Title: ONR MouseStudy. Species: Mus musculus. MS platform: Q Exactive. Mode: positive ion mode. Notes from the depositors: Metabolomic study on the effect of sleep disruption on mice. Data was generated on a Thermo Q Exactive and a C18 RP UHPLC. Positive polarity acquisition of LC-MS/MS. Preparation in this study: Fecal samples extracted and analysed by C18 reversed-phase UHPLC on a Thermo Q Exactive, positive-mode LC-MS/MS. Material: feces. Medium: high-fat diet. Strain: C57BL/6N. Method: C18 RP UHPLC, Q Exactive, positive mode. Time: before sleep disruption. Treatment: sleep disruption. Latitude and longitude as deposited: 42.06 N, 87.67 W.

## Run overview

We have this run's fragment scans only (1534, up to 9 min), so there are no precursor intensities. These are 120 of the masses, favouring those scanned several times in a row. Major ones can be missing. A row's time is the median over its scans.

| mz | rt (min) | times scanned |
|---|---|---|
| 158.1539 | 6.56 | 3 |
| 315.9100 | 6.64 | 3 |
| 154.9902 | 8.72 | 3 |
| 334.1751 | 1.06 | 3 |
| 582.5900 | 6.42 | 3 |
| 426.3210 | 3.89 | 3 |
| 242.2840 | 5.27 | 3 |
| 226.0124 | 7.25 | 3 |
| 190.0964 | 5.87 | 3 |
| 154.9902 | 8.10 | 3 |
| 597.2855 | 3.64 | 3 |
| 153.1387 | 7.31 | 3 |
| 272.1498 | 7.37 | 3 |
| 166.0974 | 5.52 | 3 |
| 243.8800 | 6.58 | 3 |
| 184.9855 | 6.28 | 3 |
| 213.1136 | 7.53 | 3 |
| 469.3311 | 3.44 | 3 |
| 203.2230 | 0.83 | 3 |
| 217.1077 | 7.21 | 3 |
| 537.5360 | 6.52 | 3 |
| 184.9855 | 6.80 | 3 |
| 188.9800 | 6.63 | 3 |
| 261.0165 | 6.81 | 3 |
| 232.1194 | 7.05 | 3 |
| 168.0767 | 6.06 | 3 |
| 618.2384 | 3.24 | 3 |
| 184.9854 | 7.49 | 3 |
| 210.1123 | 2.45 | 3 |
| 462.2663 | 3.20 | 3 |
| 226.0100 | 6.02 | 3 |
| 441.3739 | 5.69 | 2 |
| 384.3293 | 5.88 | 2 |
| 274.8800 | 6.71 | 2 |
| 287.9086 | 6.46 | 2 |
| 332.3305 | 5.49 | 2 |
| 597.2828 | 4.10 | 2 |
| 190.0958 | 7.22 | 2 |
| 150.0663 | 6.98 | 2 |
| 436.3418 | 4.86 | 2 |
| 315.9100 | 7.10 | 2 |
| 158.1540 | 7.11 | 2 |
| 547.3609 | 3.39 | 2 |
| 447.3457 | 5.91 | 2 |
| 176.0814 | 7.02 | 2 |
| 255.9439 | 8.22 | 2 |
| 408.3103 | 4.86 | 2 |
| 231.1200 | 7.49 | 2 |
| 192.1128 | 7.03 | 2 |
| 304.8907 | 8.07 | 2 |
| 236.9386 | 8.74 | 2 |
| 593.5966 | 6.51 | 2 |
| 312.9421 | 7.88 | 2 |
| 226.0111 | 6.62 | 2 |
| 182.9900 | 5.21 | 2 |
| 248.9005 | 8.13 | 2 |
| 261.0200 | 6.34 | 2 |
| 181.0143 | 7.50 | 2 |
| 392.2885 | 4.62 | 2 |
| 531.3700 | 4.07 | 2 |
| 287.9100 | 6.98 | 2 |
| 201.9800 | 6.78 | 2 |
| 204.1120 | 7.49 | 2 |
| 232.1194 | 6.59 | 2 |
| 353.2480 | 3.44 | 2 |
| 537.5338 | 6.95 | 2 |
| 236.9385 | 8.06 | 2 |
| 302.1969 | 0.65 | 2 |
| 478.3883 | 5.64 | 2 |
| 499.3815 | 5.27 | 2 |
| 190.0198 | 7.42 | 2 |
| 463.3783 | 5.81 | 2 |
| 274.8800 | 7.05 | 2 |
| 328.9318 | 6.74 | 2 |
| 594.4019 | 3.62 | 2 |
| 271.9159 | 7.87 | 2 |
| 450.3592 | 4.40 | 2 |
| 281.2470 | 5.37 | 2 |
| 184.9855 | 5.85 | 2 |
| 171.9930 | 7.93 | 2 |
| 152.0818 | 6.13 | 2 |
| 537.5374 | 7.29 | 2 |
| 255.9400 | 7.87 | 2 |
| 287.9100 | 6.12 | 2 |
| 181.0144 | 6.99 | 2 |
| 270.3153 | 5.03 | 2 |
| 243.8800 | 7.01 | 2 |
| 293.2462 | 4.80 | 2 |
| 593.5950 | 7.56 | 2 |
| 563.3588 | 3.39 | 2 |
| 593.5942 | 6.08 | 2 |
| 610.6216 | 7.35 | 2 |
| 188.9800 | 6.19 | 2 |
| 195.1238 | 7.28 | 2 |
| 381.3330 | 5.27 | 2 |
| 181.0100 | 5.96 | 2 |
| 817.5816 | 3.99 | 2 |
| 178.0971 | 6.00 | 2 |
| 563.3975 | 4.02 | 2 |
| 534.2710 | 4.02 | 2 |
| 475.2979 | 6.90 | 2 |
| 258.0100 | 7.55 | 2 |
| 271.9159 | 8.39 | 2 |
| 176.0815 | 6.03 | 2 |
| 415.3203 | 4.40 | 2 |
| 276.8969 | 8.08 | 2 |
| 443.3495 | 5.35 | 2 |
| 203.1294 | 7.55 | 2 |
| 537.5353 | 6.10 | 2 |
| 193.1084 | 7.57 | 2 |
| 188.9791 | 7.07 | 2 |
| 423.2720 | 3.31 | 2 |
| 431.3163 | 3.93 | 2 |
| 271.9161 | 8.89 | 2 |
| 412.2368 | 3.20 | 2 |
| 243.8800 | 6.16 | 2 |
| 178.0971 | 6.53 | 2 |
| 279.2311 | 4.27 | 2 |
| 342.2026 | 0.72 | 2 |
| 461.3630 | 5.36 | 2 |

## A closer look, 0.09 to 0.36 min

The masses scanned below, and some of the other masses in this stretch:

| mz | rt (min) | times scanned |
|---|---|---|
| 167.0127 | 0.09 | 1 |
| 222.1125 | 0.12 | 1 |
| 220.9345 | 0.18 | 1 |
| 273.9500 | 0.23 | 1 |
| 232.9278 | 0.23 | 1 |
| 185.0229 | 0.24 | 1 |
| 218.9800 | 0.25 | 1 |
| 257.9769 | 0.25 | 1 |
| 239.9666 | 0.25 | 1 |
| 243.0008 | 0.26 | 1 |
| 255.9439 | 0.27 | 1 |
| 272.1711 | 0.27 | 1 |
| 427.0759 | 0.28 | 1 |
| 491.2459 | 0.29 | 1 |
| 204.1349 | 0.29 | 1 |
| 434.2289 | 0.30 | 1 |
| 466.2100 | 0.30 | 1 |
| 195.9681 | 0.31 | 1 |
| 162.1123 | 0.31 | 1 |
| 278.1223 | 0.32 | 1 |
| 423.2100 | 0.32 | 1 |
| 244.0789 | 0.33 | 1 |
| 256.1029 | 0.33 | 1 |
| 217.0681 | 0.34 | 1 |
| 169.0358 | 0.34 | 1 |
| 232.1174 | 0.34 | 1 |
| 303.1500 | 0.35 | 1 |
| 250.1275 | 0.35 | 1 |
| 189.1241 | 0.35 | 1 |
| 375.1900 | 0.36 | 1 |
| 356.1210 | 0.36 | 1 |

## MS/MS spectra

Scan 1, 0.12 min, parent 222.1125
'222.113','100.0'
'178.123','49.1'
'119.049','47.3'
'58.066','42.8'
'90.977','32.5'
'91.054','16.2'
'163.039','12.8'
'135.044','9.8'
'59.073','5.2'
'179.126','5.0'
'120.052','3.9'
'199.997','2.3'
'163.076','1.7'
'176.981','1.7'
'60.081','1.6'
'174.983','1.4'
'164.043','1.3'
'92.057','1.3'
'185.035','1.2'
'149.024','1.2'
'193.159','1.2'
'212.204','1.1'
The ion is C12H16NO3+.
Peak formulas, by exact mass:
  222.113: precursor
  178.123: C11H16NO+ (CO2 lost)
  163.039: C9H7O3+ (C3H9N lost)
  135.044: C8H7O2+ (C4H9NO lost)
  119.049: C8H7O+
  91.054: C7H7+
  58.066: C3H8N+
Structure candidates for C12H16NO3 [M]+, most likely first:
  0.09 C[N+](C)(C)CC(=O)c1ccc(C(=O)O)cc1 (in silico)
  0.07 C[N+](C)(C)C(C(=O)O)C(=O)c1ccccc1 (in silico)
  0.84 not listed

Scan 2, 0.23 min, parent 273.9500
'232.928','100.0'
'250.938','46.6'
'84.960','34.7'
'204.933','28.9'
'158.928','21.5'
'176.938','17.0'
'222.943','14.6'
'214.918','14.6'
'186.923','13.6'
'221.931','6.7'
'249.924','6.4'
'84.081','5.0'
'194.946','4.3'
Reads as inorganic or metal-containing ion.

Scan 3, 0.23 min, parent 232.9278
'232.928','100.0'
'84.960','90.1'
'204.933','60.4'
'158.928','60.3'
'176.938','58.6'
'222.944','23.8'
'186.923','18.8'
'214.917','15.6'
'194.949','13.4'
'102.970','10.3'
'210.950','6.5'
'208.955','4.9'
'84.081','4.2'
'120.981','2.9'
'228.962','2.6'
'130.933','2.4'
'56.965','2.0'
Reads as inorganic or metal-containing ion.

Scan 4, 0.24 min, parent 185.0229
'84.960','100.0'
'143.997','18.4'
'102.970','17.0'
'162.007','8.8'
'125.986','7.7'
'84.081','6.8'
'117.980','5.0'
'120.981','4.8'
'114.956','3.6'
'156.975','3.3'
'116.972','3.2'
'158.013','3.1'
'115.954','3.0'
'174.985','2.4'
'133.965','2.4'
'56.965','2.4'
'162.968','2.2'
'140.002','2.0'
Likely calcium adduct ion: CaC5H9N2O3+.

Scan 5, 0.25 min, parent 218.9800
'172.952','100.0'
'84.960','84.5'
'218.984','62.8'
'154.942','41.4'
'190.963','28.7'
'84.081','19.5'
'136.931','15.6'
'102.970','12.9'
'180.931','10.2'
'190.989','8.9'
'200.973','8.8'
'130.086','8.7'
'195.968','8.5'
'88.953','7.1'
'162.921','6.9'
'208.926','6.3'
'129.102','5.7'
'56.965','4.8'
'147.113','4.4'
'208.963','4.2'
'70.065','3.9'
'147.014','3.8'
Reads as inorganic or metal-containing ion.

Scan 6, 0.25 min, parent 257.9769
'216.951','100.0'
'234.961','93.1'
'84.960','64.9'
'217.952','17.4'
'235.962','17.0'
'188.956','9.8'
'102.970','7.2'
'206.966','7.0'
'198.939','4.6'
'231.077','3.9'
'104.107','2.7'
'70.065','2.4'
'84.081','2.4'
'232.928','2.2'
Reads as inorganic or metal-containing ion.

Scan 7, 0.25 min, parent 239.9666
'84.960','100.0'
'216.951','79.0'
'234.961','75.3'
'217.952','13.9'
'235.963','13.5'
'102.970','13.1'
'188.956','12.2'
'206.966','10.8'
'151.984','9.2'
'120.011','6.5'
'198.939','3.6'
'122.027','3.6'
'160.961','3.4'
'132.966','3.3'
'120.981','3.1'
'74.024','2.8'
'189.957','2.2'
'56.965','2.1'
Reads as inorganic or metal-containing ion.

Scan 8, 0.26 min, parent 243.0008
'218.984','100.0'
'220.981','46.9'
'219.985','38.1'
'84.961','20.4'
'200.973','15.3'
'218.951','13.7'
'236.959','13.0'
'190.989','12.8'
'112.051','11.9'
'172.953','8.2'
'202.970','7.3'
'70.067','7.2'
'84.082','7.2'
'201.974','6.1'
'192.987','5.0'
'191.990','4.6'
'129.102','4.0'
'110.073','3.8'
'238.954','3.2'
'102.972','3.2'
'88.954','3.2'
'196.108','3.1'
Reads as inorganic or metal-containing ion.

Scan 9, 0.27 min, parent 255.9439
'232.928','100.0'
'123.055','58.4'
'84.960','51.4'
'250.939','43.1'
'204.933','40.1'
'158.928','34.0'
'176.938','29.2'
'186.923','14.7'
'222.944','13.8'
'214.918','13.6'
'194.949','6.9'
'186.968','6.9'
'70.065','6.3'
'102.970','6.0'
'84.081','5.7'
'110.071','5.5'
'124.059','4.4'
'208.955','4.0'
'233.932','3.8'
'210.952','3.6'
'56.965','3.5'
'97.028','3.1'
Reads as inorganic or metal-containing ion.

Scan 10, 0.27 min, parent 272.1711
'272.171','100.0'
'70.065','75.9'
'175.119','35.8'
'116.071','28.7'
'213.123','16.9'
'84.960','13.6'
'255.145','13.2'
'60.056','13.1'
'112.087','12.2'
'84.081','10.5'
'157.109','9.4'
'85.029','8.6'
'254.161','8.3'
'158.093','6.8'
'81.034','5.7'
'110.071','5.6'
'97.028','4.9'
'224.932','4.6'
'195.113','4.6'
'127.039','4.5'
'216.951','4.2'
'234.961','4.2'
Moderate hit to Prolylarginine, N=C(N)NCCCC(NC(=O)C1CCCN1)C(=O)O; C11H21N5O3 as [M+H]+. The formula is firmer than the structure.
Peak formulas, by exact mass:
  272.171: precursor
  255.145: C11H19N4O3+ (NH3 lost)
  254.161: C11H20N5O2+ (H2O lost)
  213.123: C10H17N2O3+ (CH5N3 lost)
  195.113: C10H15N2O2+ (CH7N3O lost)
  175.119: C6H15N4O2+ (C5H7NO lost)
  158.093: C6H12N3O2+
  157.109: C6H13N4O+
  116.071: C5H10NO2+
  112.087: C5H10N3+
  110.071: C5H8N3+
  84.081: C5H10N+
  70.065: C4H8N+

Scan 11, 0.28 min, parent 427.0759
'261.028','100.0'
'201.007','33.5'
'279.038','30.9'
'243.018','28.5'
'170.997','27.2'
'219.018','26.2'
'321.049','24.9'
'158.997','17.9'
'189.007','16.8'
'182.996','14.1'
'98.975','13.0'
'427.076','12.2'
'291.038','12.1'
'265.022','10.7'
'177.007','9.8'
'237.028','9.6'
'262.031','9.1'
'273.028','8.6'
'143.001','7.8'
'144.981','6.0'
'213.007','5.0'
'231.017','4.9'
Reads as metal adduct ion.

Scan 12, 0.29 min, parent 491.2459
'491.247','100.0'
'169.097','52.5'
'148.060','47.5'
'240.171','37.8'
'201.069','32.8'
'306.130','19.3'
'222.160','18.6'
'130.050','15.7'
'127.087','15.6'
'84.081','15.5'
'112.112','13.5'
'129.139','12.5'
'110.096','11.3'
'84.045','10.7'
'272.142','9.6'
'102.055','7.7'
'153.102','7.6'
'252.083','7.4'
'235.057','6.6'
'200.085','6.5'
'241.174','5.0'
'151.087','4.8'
Low-mass fragments fit 130.050 C5H8NO3+, 129.139 C7H17N2+, 112.112 C7H14N+, 110.096 C7H12N+, 102.055 C4H8NO2+, 84.081 C5H10N+, 84.045 C4H6NO+. No confident formula. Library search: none.

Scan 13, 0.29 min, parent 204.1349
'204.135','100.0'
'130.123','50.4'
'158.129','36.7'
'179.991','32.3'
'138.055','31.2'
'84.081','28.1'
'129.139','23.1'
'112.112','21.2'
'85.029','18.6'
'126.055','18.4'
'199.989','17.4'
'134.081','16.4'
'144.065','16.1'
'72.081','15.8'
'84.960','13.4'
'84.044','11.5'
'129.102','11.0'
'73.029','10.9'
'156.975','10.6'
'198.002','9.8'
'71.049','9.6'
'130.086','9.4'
Best ion formula, uncertain: C8H18N3O3+. This scan alone may not settle the call.
Peak formulas, by exact mass:
  204.135: precursor
  158.129: C7H16N3O+ (CH2O2 lost)
  144.065: C6H10NO3+ (C2H8N2 lost)
  134.081: C5H12NO3+ (C3H6N2 lost)
  130.123: C7H16NO+ (CH2N2O2 lost)
  130.086: C6H12NO2+ (C2H6N2O lost)
  129.139: C7H17N2+ (CHNO3 lost)
  129.102: C6H13N2O+ (C2H5NO2 lost)
  126.055: C6H8NO2+
  112.112: C7H14N+ (CH4N2O3 lost)
  85.029: C4H5O2+
  84.081: C5H10N+
  84.044: C4H6NO+
  73.029: C3H5O2+
  72.081: C4H10N+
  71.049: C4H7O+

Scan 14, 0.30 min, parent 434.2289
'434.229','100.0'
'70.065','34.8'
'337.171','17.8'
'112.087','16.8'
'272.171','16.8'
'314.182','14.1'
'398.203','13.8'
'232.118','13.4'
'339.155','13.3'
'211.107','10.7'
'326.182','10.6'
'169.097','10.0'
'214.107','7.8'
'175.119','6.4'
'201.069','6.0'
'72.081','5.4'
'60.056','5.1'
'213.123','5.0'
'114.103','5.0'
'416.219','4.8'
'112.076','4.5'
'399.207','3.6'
Precursor loses H2O to 416.219. Low-mass fragments fit 114.103 C5H12N3+, 112.087 C5H10N3+, 72.081 C4H10N+, 70.065 C4H8N+. No confident formula. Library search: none.

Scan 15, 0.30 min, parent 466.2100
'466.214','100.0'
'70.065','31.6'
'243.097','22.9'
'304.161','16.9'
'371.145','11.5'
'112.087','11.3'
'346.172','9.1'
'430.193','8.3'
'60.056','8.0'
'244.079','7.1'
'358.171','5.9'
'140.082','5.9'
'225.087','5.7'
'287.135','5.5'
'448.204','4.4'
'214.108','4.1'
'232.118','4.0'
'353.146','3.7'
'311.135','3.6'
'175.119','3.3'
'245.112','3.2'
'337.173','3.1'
Low-mass fragments fit 140.082 C6H10N3O+, 70.065 C4H8N+. No confident formula. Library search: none.

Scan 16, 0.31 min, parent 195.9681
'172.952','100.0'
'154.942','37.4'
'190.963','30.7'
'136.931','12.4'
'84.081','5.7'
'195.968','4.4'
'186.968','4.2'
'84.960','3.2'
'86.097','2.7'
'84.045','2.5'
Reads as inorganic or metal-containing ion.

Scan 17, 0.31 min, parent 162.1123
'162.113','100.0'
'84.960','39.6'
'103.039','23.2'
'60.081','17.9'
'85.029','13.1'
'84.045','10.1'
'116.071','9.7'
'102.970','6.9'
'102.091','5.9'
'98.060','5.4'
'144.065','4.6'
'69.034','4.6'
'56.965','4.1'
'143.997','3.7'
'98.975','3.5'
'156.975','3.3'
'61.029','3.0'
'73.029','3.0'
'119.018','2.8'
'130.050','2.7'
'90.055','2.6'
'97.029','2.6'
The ion is C7H16NO3+. This scan alone may not settle the call.
Peak formulas, by exact mass:
  162.113: precursor
  116.071: C5H10NO2+ (C2H6O lost)
  103.039: C4H7O3+ (C3H9N lost)
  102.091: C5H12NO+ (C2H4O2 lost)
  98.060: C5H8NO+
  90.055: C3H8NO2+ (C4H8O lost)
  85.029: C4H5O2+
  84.045: C4H6NO+
  73.029: C3H5O2+ (C4H11NO lost)
  69.034: C4H5O+
  61.029: C2H5O2+
  60.081: C3H10N+

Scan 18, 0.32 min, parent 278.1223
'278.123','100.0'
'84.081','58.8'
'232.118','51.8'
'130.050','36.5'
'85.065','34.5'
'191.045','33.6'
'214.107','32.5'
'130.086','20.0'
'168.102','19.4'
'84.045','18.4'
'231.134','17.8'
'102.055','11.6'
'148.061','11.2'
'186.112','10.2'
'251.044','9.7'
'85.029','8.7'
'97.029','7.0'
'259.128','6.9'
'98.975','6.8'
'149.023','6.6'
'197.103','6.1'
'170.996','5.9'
C11H20NO7+; most likely C11H19NO7 as [M+H]+. No structure assigned. This scan alone may not settle the call.
Peak formulas, by exact mass:
  278.123: precursor
  232.118: C10H18NO5+ (CH2O2 lost)
  214.107: C10H16NO4+ (CH2O2 + H2O lost)
  186.112: C9H16NO3+ (C2H4O4 lost)
  168.102: C9H14NO2+
  149.023: C8H5O3+
  148.061: C5H10NO4+
  130.086: C6H12NO2+
  130.050: C5H8NO3+
  102.055: C4H8NO2+
  97.029: C5H5O2+
  85.065: C5H9O+
  85.029: C4H5O2+
  84.081: C5H10N+
  84.045: C4H6NO+
Structure candidates for C11H19NO7 [M+H]+, most likely first:
  0.19 O=C(CN1CCCC1C(=O)O)C(O)C(O)C(O)CO
  0.12 N-(1-Deoxy-1-fructosyl)proline, O=C(O)C1CCCN1CC1(O)OC(CO)C(O)C1O
  0.09 O=C(O)C1CCCN1CC1(O)OCC(O)C(O)C1O
  0.03 O=C(OCC1(O)OC(CO)C(O)C1O)C1CCCN1
  0.03 O=CC(OC(=O)C1CCCN1)C(O)C(O)C(O)CO
  0.54 not listed

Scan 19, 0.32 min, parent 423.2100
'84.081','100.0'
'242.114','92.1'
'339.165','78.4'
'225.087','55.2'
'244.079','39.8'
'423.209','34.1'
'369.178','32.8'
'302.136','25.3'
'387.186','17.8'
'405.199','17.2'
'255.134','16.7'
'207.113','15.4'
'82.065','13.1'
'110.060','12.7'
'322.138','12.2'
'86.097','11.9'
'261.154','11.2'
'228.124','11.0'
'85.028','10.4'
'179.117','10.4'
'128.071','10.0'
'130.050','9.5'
C16H31N4O9+; most likely C16H30N4O9 as [M+H]+. No structure assigned. Likely class: Carboxylic acids and derivatives.
Peak formulas, by exact mass:
  423.209: precursor
  405.199: C16H29N4O8+ (H2O lost)
  387.186: C16H27N4O7+ (2 H2O lost)
  369.178: C16H25N4O6+ (3 H2O lost)
  322.138: C15H20N3O5+
  261.154: C10H21N4O4+
  255.134: C12H19N2O4+
  242.114: C10H16N3O4+
  228.124: C11H18NO4+
  225.087: C10H13N2O4+
  207.113: C11H15N2O2+
  179.117: C10H15N2O+
  130.050: C5H8NO3+
  128.071: C6H10NO2+
  110.060: C6H8NO+
  86.097: C5H12N+
  85.028: C4H5O2+
  84.081: C5H10N+
  82.065: C5H8N+
Structure candidates for C16H30N4O9 [M+H]+, most likely first:
  0.17 NC(=O)CC(NC(=O)C(N)CCCCNCC(=O)C(O)C(O)C(O)CO)C(=O)O (in silico)
  0.83 not listed

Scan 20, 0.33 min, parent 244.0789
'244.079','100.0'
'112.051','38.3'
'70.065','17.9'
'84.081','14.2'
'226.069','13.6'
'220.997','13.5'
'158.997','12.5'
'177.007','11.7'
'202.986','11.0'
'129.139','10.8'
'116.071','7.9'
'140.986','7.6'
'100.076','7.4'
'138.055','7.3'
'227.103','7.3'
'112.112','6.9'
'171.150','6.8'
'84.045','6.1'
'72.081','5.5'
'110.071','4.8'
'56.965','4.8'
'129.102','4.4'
The ion is C8H15NNaO6+. This scan alone may not settle the call.

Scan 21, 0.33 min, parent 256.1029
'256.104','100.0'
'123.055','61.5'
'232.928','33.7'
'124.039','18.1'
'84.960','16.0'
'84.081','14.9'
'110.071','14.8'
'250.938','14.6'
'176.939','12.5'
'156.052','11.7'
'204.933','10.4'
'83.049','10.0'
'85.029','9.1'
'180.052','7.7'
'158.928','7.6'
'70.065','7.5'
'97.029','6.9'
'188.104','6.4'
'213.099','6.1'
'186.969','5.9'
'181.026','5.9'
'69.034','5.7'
Best ion formula, uncertain: C9H14N5O4+.
Peak formulas, by exact mass:
  256.104: precursor
  213.099: C8H13N4O3+ (HNCO lost)
  188.104: C7H14N3O3+ (C2N2O lost)
  180.052: C6H6N5O2+ (C3H8O2 lost)
  124.039: C6H6NO2+
  123.055: C6H7N2O+
  110.071: C5H8N3+
  97.029: C5H5O2+
  85.029: C4H5O2+
  84.081: C5H10N+
  83.049: C5H7O+
  70.065: C4H8N+
  69.034: C4H5O+

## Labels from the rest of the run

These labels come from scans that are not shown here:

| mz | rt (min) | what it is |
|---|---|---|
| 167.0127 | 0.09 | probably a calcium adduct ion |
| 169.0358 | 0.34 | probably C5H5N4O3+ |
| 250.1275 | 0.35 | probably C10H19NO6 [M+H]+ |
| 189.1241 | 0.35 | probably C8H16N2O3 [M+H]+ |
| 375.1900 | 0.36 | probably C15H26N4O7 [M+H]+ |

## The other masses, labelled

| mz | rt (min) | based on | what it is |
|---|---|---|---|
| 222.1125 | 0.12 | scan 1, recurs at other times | C12H16NO3+ (perhaps background, or a peak's tail) |
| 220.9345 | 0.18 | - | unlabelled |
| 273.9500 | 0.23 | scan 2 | probably an inorganic or metal-containing ion |
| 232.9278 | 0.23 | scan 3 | probably an inorganic or metal-containing ion |
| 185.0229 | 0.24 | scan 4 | probably a calcium adduct ion |
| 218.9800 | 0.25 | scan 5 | probably an inorganic or metal-containing ion |
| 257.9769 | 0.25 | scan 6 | probably an inorganic or metal-containing ion |
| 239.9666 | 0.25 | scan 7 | probably an inorganic or metal-containing ion |
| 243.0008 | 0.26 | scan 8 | probably an inorganic or metal-containing ion |
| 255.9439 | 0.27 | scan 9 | probably an inorganic or metal-containing ion |
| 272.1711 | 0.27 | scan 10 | tentatively Prolylarginine or an isomer, C11H21N5O3 [M+H]+ |
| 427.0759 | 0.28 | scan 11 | probably a metal adduct ion |
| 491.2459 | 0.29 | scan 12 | unlabelled |
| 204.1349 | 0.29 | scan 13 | tentatively C8H18N3O3+ |
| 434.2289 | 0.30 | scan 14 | unlabelled |
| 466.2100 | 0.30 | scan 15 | unlabelled |
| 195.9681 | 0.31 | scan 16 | probably an inorganic or metal-containing ion |
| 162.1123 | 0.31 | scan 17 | probably C7H16NO3+ |
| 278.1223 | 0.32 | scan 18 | probably C11H19NO7 [M+H]+ |
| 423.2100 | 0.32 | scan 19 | probably C16H30N4O9 [M+H]+ |
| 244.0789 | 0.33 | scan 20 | probably C8H15NNaO6+ |
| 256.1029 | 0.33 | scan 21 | tentatively C9H14N5O4+ |
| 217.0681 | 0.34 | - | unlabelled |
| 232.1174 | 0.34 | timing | probably [M+H-H2O]+ of the molecule that gives 250.1275 (C10H19NO6) |
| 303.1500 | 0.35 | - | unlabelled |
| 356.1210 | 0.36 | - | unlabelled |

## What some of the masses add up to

- At 0.35 min, 2 masses probably come from one molecule, C10H19NO6: 250.1275 [M+H]+ and 232.1174 [M+H-H2O]+.